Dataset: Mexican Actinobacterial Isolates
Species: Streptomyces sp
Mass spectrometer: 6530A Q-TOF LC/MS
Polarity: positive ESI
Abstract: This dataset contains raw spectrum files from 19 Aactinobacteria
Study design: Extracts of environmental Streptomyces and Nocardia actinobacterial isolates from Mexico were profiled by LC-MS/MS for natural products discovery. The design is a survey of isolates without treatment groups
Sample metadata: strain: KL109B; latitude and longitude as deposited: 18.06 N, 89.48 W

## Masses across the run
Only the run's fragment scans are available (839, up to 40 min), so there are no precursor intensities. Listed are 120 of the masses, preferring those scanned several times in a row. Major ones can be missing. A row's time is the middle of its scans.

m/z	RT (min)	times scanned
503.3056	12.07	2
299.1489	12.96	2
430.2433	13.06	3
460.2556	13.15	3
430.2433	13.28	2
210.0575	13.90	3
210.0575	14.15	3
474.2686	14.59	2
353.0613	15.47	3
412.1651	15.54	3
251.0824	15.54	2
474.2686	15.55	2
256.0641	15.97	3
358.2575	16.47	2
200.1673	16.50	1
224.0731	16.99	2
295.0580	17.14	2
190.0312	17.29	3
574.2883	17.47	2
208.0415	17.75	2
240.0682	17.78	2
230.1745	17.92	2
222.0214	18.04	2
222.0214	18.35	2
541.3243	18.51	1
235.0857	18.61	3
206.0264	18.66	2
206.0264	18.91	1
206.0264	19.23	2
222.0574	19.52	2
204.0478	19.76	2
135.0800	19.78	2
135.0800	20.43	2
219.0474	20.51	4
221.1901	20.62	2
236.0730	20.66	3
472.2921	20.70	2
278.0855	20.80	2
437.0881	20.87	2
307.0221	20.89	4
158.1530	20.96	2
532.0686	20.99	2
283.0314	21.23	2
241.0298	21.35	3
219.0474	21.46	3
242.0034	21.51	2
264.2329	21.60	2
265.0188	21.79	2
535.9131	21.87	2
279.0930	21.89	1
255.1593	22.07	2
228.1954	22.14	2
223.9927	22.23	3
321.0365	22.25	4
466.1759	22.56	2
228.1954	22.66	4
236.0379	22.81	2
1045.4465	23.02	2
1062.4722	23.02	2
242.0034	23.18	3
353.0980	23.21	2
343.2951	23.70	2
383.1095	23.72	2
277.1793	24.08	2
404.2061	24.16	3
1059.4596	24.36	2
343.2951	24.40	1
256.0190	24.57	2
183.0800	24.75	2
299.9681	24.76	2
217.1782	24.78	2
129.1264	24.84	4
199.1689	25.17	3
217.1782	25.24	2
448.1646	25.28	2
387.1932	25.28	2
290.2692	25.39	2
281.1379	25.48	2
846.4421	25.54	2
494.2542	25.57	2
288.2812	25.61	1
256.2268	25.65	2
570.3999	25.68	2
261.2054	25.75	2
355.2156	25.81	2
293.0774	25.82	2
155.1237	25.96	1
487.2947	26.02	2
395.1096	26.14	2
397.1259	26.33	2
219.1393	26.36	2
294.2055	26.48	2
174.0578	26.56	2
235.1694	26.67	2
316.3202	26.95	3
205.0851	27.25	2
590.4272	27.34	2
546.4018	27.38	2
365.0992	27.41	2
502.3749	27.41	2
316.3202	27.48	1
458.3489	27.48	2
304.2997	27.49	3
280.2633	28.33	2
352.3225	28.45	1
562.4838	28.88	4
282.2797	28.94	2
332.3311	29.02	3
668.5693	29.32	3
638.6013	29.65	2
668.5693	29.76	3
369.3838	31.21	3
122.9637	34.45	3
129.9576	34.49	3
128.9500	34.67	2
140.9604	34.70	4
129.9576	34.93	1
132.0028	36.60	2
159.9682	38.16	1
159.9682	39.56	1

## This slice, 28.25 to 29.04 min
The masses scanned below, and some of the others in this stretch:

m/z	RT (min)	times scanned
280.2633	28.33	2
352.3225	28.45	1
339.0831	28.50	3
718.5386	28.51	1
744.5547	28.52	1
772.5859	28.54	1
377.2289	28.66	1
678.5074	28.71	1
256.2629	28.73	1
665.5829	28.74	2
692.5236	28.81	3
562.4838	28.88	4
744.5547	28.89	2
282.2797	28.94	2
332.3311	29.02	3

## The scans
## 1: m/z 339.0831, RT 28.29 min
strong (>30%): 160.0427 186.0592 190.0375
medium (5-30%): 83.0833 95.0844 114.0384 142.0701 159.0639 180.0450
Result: Tentatively Pyochelin Methyl Ester, COC(=O)C1CSC(C2CSC(c3ccccc3O)=N2)N1C or a related isomer (C15H18N2O3S2, [M+H]+).
Chance of each structure for C15H18N2O3S2 [M+H]+:
- Thiazostatin B, CN1C(C2CSC(c3ccccc3O)=N2)SCC1(C)C(=O)O (21%)
- Pyochelin Methyl Ester, COC(=O)C1CSC(C2CSC(c3ccccc3O)=N2)N1C (21%)
- none of these (58%)
Peak assignments:
- 95.0844 = C7H11+
- 114.0384 = C5H8NS+
- 142.0701 = C7H12NS+
- 160.0427 = C6H10NO2S+
- 186.0592 = C8H12NO2S+

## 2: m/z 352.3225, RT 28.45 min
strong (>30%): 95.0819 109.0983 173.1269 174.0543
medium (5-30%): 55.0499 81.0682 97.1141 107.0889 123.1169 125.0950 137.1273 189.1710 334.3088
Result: Best ion formula, uncertain: C22H42NO2+. Some main peaks are unassigned, so the spectrum may be mixed.

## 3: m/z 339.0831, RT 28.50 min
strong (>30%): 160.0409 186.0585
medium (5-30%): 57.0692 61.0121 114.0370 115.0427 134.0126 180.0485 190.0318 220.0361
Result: Tentatively Pyochelin Methyl Ester, COC(=O)C1CSC(C2CSC(c3ccccc3O)=N2)N1C or a related isomer (C15H18N2O3S2, [M+H]+). This scan alone may not settle the call.
Chance of each structure for C15H18N2O3S2 [M+H]+:
- Pyochelin Methyl Ester, COC(=O)C1CSC(C2CSC(c3ccccc3O)=N2)N1C (21%)
- Thiazostatin B, CN1C(C2CSC(c3ccccc3O)=N2)SCC1(C)C(=O)O (14%)
- none of these (65%)
Peak assignments:
- 57.0692 = C4H9+
- 61.0121 = C2H5S+
- 114.0370 = C5H8NS+
- 180.0485 = C9H10NOS+
- 186.0585 = C8H12NO2S+
- 190.0318 = C10H8NOS+

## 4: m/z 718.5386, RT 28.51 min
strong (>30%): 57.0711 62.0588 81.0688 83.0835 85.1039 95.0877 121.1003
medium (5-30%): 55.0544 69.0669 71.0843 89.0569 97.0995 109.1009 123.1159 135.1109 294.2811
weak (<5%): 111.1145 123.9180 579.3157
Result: Lipid PE 34:1 (C39H76NO8P, [M+H]+); chains and positions are not fixed.
Peak assignments:
- 55.0544 = C4H7+
- 57.0711 = C4H9+
- 62.0588 = C2H8NO+
- 71.0843 = C5H11+
- 81.0688 = C6H9+
- 83.0835 = C6H11+
- 97.0995 = C7H13+
- 109.1009 = C8H13+
- 121.1003 = C9H13+
- 123.1159 = C9H15+
- 294.2811 = C19H36NO+

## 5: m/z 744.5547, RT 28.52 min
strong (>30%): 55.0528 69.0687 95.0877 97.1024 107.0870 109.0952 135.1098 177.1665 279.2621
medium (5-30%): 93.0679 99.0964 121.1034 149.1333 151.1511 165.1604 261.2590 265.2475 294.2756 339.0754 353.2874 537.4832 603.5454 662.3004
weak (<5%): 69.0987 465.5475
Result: Best ion formula, uncertain: C41H79NO8P+. Some main peaks are unassigned, so the spectrum may be mixed.

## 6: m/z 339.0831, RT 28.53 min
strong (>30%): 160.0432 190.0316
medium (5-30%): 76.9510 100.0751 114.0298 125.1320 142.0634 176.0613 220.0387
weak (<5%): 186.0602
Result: Tentatively Pyochelin Methyl Ester, COC(=O)C1CSC(C2CSC(c3ccccc3O)=N2)N1C or a related isomer (C15H18N2O3S2, [M+H]+). This scan alone may not settle the call.
Chance of each structure for C15H18N2O3S2 [M+H]+:
- Pyochelin Methyl Ester, COC(=O)C1CSC(C2CSC(c3ccccc3O)=N2)N1C (21%)
- Thiazostatin B, CN1C(C2CSC(c3ccccc3O)=N2)SCC1(C)C(=O)O (14%)
- none of these (65%)
Peak assignments:
- 76.9510 = CHS2+
- 100.0751 = C5H10NO+
- 142.0634 = C10H8N+
- 160.0432 = C6H10NO2S+
- 186.0602 = C8H12NO2S+
- 190.0316 = C10H8NOS+

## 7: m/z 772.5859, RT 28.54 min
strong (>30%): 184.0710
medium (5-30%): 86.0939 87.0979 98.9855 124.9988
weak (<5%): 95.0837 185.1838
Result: The ion is C43H83NO8P+. Class: Glycerophospholipids.
Peak assignments:
- 98.9855 = H4O4P+
- 124.9988 = C2H6O4P+
- 184.0710 = C5H15NO4P+

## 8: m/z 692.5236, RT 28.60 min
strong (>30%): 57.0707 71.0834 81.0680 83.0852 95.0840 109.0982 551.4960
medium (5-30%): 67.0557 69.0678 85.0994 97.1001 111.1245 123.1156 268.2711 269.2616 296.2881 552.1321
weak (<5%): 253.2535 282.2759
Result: phosphatidylethanolamine; PE 32:0; C37H74NO8P; [M+H]+.
Peak assignments:
- 57.0707 = C4H9+
- 67.0557 = C5H7+
- 81.0680 = C6H9+
- 83.0852 = C6H11+
- 85.0994 = C6H13+
- 95.0840 = C7H11+
- 97.1001 = C7H13+
- 123.1156 = C9H15+
- 282.2759 = C18H36NO+

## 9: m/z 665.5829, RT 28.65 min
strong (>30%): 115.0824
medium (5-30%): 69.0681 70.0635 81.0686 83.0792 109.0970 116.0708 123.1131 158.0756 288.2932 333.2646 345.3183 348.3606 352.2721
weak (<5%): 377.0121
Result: Best ion formula, uncertain: C40H77N2O5+. This scan alone may not settle the call. Some main peaks are unassigned, so the spectrum may be mixed.

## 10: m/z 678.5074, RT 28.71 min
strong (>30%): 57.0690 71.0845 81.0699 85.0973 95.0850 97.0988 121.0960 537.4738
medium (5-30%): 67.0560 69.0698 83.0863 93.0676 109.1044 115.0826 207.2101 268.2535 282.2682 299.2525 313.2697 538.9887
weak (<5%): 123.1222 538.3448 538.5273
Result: The ion is C36H73NO8P+.
Peak assignments:
- 57.0690 = C4H9+
- 67.0560 = C5H7+
- 69.0698 = C5H9+
- 71.0845 = C5H11+
- 81.0699 = C6H9+
- 83.0863 = C6H11+
- 95.0850 = C7H11+
- 207.2101 = C15H27+
- 313.2697 = C19H37O3+

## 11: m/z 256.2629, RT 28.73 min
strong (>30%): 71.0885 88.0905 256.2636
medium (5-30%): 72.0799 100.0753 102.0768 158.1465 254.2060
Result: Best ion formula, uncertain: C16H34NO+. This scan alone may not settle the call.

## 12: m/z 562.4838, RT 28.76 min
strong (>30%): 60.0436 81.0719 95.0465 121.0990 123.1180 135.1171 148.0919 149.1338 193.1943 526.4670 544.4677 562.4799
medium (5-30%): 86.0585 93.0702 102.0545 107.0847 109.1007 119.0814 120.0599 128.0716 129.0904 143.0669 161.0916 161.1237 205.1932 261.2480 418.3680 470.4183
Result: Best ion formula, uncertain: C35H64NO4+.
Peak assignments:
- 60.0436 = C2H6NO+
- 86.0585 = C4H8NO+
- 93.0702 = C7H9+
- 102.0545 = C4H8NO2+
- 107.0847 = C8H11+
- 109.1007 = C8H13+
- 123.1180 = C9H15+
- 128.0716 = C6H10NO2+
- 129.0904 = C7H13O2+
- 135.1171 = C10H15+
- 149.1338 = C11H17+
- 193.1943 = C14H25+
- 205.1932 = C15H25+
- 418.3680 = C27H48NO2+
- 470.4183 = C28H56NO4+
- 526.4670 = C35H60NO2+
- 544.4677 = C35H62NO3+
- 562.4799 = precursor

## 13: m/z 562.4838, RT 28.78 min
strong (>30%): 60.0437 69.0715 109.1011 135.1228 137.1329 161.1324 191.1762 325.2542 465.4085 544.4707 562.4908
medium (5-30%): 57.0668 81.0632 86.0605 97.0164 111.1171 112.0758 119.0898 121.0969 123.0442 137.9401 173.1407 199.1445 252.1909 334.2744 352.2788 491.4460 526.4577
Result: Precursor loses H2O to 544.4707, 2 H2O to 526.4577. Low-mass fragments fit 137.1329 C10H17+, 111.1171 C8H15+, 86.0605 C4H8NO+, 69.0715 C5H9+, 60.0437 C2H6NO+. No confident formula. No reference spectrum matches.

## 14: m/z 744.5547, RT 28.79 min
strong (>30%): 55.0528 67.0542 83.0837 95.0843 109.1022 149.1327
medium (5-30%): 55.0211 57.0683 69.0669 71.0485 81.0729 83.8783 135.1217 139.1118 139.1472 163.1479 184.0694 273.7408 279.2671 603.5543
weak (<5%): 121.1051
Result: Best ion formula, uncertain: C41H79NO8P+. Class: Glycerophospholipids.
Peak assignments:
- 55.0528 = C4H7+
- 57.0683 = C4H9+
- 67.0542 = C5H7+
- 71.0485 = C4H7O+
- 83.0837 = C6H11+
- 95.0843 = C7H11+
- 109.1022 = C8H13+
- 139.1118 = C9H15O+
- 139.1472 = C10H19+
- 149.1327 = C11H17+
- 163.1479 = C12H19+
- 279.2671 = C19H35O+

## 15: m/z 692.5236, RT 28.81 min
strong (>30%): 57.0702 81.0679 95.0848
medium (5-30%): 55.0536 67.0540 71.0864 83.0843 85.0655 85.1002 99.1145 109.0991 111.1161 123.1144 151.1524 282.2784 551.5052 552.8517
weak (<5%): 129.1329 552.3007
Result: Probably PE 32:0, C37H74NO8P, as [M+H]+.
Peak assignments:
- 55.0536 = C4H7+
- 57.0702 = C4H9+
- 67.0540 = C5H7+
- 71.0864 = C5H11+
- 81.0679 = C6H9+
- 83.0843 = C6H11+
- 85.0655 = C5H9O+
- 85.1002 = C6H13+
- 95.0848 = C7H11+
- 109.0991 = C8H13+
- 111.1161 = C8H15+
- 282.2784 = C18H36NO+
- 551.5052 = C35H67O4+

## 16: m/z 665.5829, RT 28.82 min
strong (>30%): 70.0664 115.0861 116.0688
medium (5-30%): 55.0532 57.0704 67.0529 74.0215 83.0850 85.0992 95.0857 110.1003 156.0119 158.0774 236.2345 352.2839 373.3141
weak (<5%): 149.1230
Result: Likely formula C40H76N2O5 ([M+H]+, ion C40H77N2O5+).
Chance of each structure for C40H76N2O5 [M+H]+:
- CCCCCCCCC=CCCCC(CCCCCCCC(=O)NC(CCCN)C(=O)O)OC(=O)CCCCCCCCCCCC (17%)
- CCCCCCCCC=CCCCCCCCCCCCC(=O)OC(CCCCCC)CCCCCC(=O)NC(CCCN)C(=O)O (10%)
- CCCCCCCCCC=CCCCCCCCCCC(=O)OC(CCCCCC)CCCCCCC(=O)NC(CCCN)C(=O)O (9%)
- CCCCCCCCCC=CCCCCCCCC(=O)OC(CCCCCCCC)CCCCCCC(=O)NC(CCCN)C(=O)O (5%)
- CCCCCCCCC=CCCCCCCCCCC(=O)OC(CCCCCCC)CCCCCCC(=O)NC(CCCN)C(=O)O (5%)
- none of these (54%)
Peak assignments:
- 55.0532 = C4H7+
- 57.0704 = C4H9+
- 67.0529 = C5H7+
- 70.0664 = C4H8N+
- 83.0850 = C6H11+
- 85.0992 = C6H13+
- 95.0857 = C7H11+
- 115.0861 = C5H11N2O+
- 116.0688 = C5H10NO2+
- 236.2345 = C16H30N+
- 352.2839 = C21H38NO3+

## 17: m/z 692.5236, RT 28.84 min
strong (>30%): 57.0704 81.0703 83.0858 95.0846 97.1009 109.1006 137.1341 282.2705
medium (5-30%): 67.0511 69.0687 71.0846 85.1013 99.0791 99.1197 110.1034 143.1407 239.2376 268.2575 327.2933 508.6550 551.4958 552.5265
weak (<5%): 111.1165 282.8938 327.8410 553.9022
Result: The ion is C37H75NO8P+. Class: Glycerophospholipids.
Peak assignments:
- 57.0704 = C4H9+
- 69.0687 = C5H9+
- 71.0846 = C5H11+
- 81.0703 = C6H9+
- 83.0858 = C6H11+
- 85.1013 = C6H13+
- 95.0846 = C7H11+
- 97.1009 = C7H13+
- 99.0791 = C6H11O+
- 109.1006 = C8H13+
- 137.1341 = C10H17+
- 239.2376 = C16H31O+

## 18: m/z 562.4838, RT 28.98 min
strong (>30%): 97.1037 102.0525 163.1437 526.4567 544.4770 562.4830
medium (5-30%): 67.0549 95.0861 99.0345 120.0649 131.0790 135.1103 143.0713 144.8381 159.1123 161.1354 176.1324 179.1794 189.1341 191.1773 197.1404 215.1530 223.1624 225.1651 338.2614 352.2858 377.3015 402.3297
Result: Best ion formula, uncertain: C35H64NO4+.
Chance of each structure:
- 35-aminobacteriohopane-31,32,33,34-tetrol, CC(CC(O)C(O)C(O)C(O)CN)C1CCC2(C)C1CCC1(C)C2CCC2C3(C)CCCC(C)(C)C3CCC21C as [M+H]+ (19%)
- CC(CCC(O)C(O)C(O)C=O)C1CCC2(C)C1CCC1(C)C2CCC2C3(C)CCCC(C)(C)C3CCC21C as [M+NH4]+ (5%)
- none of these (76%)
Peak assignments:
- 67.0549 = C5H7+
- 95.0861 = C7H11+
- 120.0649 = C4H10NO3+
- 143.0713 = C7H11O3+
- 179.1794 = C13H23+
- 191.1773 = C14H23+
- 225.1651 = C17H21+
- 352.2858 = C21H38NO3+
- 377.3015 = C24H41O3+
- 526.4567 = C35H60NO2+
- 544.4770 = C35H62NO3+
- 562.4830 = precursor

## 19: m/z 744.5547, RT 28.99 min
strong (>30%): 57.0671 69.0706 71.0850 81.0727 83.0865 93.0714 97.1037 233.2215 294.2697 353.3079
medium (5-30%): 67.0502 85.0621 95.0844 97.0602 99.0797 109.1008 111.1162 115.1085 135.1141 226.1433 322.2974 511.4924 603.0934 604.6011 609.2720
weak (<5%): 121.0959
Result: Probably PE 36:2, C41H78NO8P, as [M+H]+.
Peak assignments:
- 69.0706 = C5H9+
- 71.0850 = C5H11+
- 83.0865 = C6H11+
- 93.0714 = C7H9+
- 95.0844 = C7H11+
- 99.0797 = C6H11O+
- 109.1008 = C8H13+
- 111.1162 = C8H15+
- 226.1433 = C12H20NO3+
- 604.6011 = C40H78NO2+

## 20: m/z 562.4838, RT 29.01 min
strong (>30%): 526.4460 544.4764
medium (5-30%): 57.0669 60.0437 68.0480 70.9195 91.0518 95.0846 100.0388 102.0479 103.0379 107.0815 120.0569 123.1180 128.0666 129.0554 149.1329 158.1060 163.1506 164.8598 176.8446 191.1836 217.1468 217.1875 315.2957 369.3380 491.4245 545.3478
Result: Best ion formula, uncertain: C35H64NO4+.
Chance of each structure:
- 35-aminobacteriohopane-31,32,33,34-tetrol, CC(CC(O)C(O)C(O)C(O)CN)C1CCC2(C)C1CCC1(C)C2CCC2C3(C)CCCC(C)(C)C3CCC21C as [M+H]+ (20%)
- CC(CCC(O)C(O)C(O)C=O)C1CCC2(C)C1CCC1(C)C2CCC2C3(C)CCCC(C)(C)C3CCC21C as [M+NH4]+ (6%)
- none of these (74%)
Peak assignments:
- 60.0437 = C2H6NO+
- 68.0480 = C4H6N+
- 95.0846 = C7H11+
- 100.0388 = C4H6NO2+
- 103.0379 = C4H7O3+
- 123.1180 = C9H15+
- 129.0554 = C6H9O3+
- 149.1329 = C11H17+
- 369.3380 = C23H45O3+
- 491.4245 = C35H55O+
- 544.4764 = C35H62NO3+

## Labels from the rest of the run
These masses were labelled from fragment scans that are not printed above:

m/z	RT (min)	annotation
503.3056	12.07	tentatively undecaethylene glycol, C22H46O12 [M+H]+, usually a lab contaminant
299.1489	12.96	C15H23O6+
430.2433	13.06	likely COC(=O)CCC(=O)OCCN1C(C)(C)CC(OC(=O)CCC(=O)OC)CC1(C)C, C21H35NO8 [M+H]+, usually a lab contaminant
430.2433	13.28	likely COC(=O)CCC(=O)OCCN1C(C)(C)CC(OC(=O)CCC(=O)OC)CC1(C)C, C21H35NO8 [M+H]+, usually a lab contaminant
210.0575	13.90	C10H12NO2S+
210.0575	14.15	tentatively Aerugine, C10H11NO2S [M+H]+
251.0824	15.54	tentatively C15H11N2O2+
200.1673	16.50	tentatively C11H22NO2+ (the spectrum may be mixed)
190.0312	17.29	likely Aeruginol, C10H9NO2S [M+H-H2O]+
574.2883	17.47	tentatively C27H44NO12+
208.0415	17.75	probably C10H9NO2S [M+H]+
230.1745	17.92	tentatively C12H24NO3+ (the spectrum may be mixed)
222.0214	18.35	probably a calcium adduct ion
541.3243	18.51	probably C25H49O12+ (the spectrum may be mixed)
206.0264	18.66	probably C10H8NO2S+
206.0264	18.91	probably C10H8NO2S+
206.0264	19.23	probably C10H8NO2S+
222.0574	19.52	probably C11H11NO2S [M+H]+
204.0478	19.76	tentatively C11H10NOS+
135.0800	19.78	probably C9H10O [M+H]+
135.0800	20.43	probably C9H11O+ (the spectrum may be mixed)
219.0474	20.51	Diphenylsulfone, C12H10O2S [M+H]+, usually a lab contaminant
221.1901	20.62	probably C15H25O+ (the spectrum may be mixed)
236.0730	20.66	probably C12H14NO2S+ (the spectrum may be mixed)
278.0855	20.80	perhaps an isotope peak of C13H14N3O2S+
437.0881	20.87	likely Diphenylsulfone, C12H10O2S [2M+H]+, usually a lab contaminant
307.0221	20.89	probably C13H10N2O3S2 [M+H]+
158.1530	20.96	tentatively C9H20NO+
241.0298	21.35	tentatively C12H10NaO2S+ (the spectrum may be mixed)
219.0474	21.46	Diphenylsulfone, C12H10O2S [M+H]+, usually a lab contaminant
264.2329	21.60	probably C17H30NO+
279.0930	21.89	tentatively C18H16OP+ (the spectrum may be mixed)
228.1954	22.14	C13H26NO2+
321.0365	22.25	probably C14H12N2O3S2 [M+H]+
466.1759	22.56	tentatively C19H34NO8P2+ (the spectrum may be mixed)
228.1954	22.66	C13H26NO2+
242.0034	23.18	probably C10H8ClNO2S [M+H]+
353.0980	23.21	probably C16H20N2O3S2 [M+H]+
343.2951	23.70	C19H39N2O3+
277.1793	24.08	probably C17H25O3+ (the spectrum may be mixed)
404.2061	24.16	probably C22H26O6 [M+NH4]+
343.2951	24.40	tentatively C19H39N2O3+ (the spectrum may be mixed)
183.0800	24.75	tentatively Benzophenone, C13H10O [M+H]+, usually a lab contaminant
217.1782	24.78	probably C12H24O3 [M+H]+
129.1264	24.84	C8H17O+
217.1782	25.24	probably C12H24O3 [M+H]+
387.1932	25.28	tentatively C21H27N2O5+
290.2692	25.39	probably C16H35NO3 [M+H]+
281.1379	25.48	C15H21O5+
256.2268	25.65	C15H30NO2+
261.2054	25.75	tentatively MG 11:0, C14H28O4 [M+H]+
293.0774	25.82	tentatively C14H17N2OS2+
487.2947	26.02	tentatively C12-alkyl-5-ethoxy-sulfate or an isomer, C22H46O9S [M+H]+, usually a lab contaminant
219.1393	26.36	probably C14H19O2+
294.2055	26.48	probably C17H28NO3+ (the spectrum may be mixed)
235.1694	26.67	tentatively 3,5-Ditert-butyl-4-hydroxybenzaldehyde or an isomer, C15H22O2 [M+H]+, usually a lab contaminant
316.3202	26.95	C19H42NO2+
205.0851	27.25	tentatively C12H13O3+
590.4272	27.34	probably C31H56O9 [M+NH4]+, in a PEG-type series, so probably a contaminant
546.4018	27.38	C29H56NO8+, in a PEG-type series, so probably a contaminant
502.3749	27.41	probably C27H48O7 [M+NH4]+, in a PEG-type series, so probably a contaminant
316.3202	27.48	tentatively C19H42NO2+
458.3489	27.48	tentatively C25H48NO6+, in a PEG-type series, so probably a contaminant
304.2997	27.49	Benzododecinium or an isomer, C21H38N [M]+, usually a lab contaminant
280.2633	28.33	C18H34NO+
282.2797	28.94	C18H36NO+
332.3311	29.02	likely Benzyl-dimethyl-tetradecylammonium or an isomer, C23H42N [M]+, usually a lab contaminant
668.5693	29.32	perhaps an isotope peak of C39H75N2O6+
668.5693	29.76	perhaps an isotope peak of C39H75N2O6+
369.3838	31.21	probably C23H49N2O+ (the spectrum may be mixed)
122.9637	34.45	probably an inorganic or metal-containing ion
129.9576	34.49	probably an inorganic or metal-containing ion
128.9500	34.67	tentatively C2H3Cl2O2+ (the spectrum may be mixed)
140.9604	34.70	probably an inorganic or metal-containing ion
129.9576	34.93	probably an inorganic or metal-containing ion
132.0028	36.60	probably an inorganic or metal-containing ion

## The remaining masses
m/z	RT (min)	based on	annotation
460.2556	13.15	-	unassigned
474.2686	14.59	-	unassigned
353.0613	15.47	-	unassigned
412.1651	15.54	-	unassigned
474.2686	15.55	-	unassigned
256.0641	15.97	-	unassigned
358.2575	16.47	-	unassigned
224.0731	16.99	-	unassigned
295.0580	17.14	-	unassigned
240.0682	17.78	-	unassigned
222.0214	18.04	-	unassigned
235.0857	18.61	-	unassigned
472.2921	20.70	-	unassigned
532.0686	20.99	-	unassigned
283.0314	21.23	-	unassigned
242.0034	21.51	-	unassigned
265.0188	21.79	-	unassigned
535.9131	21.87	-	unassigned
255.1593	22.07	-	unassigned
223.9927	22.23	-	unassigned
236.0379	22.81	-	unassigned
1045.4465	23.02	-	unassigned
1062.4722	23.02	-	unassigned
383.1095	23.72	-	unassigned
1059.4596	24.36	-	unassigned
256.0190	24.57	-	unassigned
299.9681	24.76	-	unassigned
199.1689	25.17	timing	probably [M+H-H2O]+ of the molecule that gives 217.1782 (C12H24O3)
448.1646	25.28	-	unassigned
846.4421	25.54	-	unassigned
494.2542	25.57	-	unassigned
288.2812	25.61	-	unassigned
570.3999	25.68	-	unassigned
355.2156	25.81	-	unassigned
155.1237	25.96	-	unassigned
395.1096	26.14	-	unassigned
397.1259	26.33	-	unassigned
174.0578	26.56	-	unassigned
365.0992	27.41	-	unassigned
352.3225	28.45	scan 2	tentatively C22H42NO2+ (the spectrum may be mixed)
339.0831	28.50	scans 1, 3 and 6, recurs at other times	tentatively Pyochelin Methyl Ester or an isomer, C15H18N2O3S2 [M+H]+ (perhaps background, or a peak's tail)
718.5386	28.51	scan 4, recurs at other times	PE 34:1, C39H76NO8P [M+H]+ (perhaps background, or a peak's tail)
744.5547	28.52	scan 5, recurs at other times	tentatively C41H79NO8P+ (the spectrum may be mixed) (perhaps background, or a peak's tail)
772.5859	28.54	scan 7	C43H83NO8P+
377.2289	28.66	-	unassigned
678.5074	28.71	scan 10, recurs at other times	C36H73NO8P+ (perhaps background, or a peak's tail)
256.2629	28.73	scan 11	tentatively C16H34NO+
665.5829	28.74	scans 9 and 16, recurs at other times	probably C40H76N2O5 [M+H]+ (perhaps background, or a peak's tail)
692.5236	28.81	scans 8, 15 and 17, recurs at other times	PE 32:0, C37H74NO8P [M+H]+ (perhaps background, or a peak's tail)
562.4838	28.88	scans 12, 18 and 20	tentatively C35H64NO4+
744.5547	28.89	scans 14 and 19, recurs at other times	likely PE 36:2, C41H78NO8P [M+H]+ (perhaps background, or a peak's tail)
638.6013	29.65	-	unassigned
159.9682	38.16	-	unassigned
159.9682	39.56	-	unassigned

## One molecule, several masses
- At 25.24 min, 2 masses probably come from one molecule, C12H24O3: 217.1782 [M+H]+ and 199.1689 [M+H-H2O]+.